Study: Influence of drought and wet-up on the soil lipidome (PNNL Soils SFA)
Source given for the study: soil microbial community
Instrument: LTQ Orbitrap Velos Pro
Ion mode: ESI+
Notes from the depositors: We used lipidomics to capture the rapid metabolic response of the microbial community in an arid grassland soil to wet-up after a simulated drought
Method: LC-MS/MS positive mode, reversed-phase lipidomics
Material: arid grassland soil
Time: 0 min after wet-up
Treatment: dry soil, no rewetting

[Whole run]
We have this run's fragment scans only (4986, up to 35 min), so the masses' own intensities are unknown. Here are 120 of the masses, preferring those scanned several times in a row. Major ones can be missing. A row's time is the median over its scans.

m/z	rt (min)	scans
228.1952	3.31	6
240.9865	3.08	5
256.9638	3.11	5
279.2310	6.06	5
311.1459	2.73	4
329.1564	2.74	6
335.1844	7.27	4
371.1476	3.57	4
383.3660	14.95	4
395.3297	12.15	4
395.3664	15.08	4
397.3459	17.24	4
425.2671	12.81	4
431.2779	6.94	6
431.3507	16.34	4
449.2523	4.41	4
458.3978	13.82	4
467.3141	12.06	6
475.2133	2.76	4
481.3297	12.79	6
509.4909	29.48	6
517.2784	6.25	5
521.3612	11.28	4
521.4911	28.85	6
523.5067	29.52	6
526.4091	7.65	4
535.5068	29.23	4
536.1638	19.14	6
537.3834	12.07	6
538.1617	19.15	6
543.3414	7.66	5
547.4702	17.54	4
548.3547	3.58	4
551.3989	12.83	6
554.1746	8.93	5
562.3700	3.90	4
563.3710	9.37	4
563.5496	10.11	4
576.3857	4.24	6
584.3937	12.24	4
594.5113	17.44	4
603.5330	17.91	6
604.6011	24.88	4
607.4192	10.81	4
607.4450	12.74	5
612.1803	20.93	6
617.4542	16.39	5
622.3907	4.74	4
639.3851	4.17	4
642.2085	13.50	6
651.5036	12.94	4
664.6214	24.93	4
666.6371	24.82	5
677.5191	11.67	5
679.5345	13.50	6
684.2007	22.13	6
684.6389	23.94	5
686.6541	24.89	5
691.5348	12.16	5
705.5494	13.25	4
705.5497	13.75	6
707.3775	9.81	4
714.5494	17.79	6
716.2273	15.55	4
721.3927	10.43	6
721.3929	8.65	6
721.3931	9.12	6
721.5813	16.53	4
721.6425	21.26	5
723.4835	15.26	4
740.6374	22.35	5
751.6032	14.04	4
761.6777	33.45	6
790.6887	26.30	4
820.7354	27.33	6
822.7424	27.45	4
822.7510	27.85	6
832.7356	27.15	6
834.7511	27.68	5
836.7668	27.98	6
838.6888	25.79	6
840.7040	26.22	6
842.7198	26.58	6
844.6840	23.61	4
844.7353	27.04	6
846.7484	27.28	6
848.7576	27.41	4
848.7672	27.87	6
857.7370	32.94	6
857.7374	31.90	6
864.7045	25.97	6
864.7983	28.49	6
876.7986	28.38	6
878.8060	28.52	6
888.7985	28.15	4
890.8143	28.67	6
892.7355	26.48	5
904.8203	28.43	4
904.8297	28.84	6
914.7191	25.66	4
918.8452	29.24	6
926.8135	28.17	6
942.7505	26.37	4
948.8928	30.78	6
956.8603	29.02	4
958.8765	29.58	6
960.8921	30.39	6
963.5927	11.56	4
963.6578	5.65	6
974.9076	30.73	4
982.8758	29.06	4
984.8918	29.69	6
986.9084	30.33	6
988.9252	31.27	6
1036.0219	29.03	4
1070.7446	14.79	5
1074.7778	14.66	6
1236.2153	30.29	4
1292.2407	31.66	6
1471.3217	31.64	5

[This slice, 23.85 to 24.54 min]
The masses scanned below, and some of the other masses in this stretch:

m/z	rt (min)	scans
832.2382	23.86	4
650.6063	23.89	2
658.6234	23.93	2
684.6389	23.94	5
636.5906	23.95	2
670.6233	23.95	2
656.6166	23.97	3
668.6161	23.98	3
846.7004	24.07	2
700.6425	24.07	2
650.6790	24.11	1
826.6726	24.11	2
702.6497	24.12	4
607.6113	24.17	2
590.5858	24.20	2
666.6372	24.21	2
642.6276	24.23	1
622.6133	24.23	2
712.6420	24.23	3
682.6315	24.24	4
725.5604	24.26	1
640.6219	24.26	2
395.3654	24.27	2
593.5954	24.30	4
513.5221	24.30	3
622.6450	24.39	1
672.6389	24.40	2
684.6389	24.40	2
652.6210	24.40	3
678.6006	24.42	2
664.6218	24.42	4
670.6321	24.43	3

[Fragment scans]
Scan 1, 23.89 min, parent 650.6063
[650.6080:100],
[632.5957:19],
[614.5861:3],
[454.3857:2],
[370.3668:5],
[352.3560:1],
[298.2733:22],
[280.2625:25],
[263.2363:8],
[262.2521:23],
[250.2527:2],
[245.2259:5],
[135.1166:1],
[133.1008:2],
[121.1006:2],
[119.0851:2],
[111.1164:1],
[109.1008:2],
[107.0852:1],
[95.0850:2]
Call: Ion formula C41H80NO4+; adduct and structure open. (p = 1.00). Likely class: Fatty Acyls.
Peaks:
- 650.6080 precursor
- 632.5957 C41H78NO3+ loss of H2O
- 614.5861 C41H76NO2+ loss of 2 H2O
- 454.3857 C27H52NO4+
- 370.3668 C23H48NO2+
- 352.3560 C23H46NO+
- 298.2733 C18H36NO2+
- 280.2625 C18H34NO+
- 263.2363 C18H31O+
- 262.2521 C18H32N+
- 250.2527 C17H32N+
- 245.2259 C18H29+
- 135.1166 C10H15+
- 133.1008 C10H13+
- 121.1006 C9H13+
- 119.0851 C9H11+
- 111.1164 C8H15+
- 109.1008 C8H13+
- 107.0852 C8H11+
- 95.0850 C7H11+

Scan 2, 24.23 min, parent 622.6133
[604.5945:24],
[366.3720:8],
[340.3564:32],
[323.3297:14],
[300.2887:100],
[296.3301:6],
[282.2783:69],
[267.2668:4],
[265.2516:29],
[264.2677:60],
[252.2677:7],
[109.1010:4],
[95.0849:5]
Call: [M+H]+ of Cer 18:1;O2/22:0, C40H79NO3 (rule-based lipid annotation).
Peaks:
- 366.3720 C24H48NO+
- 340.3564 C22H46NO+
- 323.3297 C22H43O+
- 300.2887 C18H38NO2+
- 296.3301 C20H42N+
- 282.2783 C18H36NO+
- 267.2668 C18H35O+
- 265.2516 C18H33O+
- 264.2677 C18H34N+
- 252.2677 C17H34N+
- 109.1010 C8H13+
- 95.0849 C7H11+

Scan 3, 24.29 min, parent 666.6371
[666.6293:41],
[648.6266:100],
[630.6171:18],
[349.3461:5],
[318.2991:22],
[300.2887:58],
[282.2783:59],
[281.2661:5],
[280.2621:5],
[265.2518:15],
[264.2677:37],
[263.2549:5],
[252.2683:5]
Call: Ion formula C42H84NO4+; adduct and structure open. (p = 1.00). Likely class: Sphingolipids.
Peaks:
- 648.6266 C42H82NO3+ loss of H2O
- 630.6171 C42H80NO2+ loss of 2 H2O
- 349.3461 C24H45O+
- 318.2991 C18H40NO3+
- 300.2887 C18H38NO2+
- 282.2783 C18H36NO+
- 280.2621 C18H34NO+
- 265.2518 C18H33O+
- 264.2677 C18H34N+
- 252.2683 C17H34N+

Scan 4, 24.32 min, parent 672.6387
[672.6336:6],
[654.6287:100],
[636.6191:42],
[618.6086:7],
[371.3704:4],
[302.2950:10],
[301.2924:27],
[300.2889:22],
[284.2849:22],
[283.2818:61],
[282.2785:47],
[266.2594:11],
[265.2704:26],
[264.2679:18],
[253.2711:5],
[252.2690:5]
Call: Ion formula C41H84NO5+; adduct and structure open. The selected precursor is its M+2 isotope peak.

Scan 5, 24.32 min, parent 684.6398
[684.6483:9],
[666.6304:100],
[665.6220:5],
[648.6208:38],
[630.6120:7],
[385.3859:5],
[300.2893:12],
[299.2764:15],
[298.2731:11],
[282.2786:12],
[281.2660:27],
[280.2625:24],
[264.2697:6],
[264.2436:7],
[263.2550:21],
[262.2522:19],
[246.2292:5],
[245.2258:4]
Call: Best ion formula, uncertain: C42H84NO5+. The selected precursor is its M+2 isotope peak.

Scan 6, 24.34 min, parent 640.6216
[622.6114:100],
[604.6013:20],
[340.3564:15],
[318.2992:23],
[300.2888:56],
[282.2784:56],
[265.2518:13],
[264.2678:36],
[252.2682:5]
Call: Probably Cer 40:0;O3, C40H81NO4, as [M+H]+. (p = 0.77).
Peaks:
- 622.6114 C40H80NO3+ loss of H2O
- 604.6013 C40H78NO2+ loss of 2 H2O
- 340.3564 C22H46NO+
- 318.2992 C18H40NO3+
- 300.2888 C18H38NO2+
- 282.2784 C18H36NO+
- 265.2518 C18H33O+
- 264.2678 C18H34N+
- 252.2682 C17H34N+

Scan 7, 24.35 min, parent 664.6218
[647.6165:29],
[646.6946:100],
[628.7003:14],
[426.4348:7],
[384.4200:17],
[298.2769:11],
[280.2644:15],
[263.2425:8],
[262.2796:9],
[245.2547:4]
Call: Best ion formula, uncertain: C42H82NO4+.

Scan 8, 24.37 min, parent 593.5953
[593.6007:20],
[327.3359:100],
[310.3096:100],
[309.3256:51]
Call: Likely CCCCCCCCCCCCCCCCCC(=O)NCCNC(=O)CCCCCCCCCCCCCCCCC or a close isomer (C38H76N2O2, [M+H]+). (p = 0.74). Likely class: Fatty Acyls.
Peaks:
- 593.6007 precursor
- 327.3359 C20H43N2O+
- 310.3096 C20H40NO+
- 309.3256 C20H41N2+

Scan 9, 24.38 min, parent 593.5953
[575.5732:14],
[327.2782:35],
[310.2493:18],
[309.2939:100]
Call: Ion formula C38H77N2O2+; adduct and structure open. A better scan would help confirm this. Much of the strong signal is not assigned to this ion.

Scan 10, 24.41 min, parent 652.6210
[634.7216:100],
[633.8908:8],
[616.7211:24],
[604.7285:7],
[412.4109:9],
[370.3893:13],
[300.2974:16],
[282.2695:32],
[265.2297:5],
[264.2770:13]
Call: Ion formula C41H82NO4+; adduct and structure open. A better scan would help confirm this. Much of the strong signal is not assigned to this ion.

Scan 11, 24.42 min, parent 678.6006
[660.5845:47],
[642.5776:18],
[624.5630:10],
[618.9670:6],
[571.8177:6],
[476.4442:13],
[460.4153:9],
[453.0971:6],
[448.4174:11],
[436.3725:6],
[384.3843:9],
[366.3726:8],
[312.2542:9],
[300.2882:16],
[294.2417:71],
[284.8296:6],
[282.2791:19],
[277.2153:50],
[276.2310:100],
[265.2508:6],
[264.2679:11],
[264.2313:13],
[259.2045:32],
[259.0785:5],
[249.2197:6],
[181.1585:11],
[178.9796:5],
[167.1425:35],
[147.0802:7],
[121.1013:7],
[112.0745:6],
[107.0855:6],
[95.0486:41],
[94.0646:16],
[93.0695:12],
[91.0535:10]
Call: C42H80NO5+; most likely C42H79NO5 as [M+H]+. No structure assigned. (p = 0.77).
Peaks:
- 642.5776 C42H76NO3+ loss of 2 H2O
- 476.4442 C31H58NO2+
- 460.4153 C30H54NO2+
- 366.3726 C24H48NO+
- 300.2882 C18H38NO2+
- 294.2417 C18H32NO2+
- 282.2791 C18H36NO+
- 277.2153 C18H29O2+
- 276.2310 C18H30NO+
- 265.2508 C18H33O+
- 264.2679 C18H34N+
- 264.2313 C17H30NO+
- 259.2045 C18H27O+
- 249.2197 C17H29O+
- 181.1585 C12H21O+
- 167.1425 C11H19O+
- 147.0802 C10H11O+
- 121.1013 C9H13+
- 112.0745 C6H10NO+
- 107.0855 C8H11+
- 95.0486 C6H7O+
- 94.0646 C6H8N+
- 93.0695 C7H9+
- 91.0535 C7H7+

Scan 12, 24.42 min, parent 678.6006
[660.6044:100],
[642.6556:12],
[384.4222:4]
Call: Likely inorganic or metal-containing ion. (p = 0.65)

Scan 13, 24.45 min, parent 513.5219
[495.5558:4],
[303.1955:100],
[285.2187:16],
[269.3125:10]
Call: Ion formula C33H69O3+; adduct and structure open. A better scan would help confirm this. Much of the strong signal is not assigned to this ion.

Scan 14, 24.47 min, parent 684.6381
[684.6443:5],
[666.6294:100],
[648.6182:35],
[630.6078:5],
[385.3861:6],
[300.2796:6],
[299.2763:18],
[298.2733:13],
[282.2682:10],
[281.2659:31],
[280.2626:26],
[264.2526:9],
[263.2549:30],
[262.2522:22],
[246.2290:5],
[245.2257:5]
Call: Best ion formula, uncertain: C42H84NO5+. The selected precursor is its M+2 isotope peak.

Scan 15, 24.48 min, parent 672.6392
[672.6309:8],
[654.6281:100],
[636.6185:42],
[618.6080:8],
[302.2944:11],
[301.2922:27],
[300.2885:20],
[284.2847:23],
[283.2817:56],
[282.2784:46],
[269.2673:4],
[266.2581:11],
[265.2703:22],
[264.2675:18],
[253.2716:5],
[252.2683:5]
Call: Best ion formula, uncertain: C41H84NO5+. The selected precursor is its M+2 isotope peak.

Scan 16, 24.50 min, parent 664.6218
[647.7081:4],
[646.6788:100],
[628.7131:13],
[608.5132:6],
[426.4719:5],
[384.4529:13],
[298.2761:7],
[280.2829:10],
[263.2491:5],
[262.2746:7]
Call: Ion formula C42H82NO4+; adduct and structure open. A better scan would help confirm this. Much of the strong signal is not assigned to this ion.

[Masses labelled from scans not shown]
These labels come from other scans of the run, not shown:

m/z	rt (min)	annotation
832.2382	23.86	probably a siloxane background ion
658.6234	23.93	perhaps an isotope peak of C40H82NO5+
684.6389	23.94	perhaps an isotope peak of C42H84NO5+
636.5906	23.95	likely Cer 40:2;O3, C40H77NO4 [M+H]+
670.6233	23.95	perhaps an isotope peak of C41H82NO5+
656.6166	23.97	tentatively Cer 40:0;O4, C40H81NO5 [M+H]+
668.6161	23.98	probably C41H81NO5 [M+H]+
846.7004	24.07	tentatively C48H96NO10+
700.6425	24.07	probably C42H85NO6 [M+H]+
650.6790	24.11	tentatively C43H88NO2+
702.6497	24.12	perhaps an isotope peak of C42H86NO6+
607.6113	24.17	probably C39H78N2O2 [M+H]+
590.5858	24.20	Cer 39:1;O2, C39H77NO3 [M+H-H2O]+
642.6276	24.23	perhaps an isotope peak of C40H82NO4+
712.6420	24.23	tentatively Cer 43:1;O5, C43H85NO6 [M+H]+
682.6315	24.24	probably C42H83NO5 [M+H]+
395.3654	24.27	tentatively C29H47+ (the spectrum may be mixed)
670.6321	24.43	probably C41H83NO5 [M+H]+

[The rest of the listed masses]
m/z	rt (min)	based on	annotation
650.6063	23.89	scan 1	C41H80NO4+
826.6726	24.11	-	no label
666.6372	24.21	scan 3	C42H84NO4+
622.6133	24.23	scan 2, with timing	Cer 18:1;O2/22:0, C40H79NO3 [M+H]+, though it may just be [M+H-H2O]+ of the molecule that gives 640.6219 (likely Cer 40:0;O3)
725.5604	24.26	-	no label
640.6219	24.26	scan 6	likely Cer 40:0;O3, C40H81NO4 [M+H]+
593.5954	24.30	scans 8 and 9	likely CCCCCCCCCCCCCCCCCC(=O)NCCNC(=O)CCCCCCCCCCCCCCCCC or an isomer, C38H76N2O2 [M+H]+, usually a lab contaminant
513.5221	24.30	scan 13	probably C33H69O3+ (the spectrum may be mixed)
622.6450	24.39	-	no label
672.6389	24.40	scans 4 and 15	perhaps an isotope peak of C41H84NO5+
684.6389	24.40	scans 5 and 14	perhaps an isotope peak of C42H84NO5+
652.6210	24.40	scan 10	probably C41H82NO4+ (the spectrum may be mixed)
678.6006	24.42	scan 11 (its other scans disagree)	probably C42H79NO5 [M+H]+
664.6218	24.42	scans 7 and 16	tentatively C42H82NO4+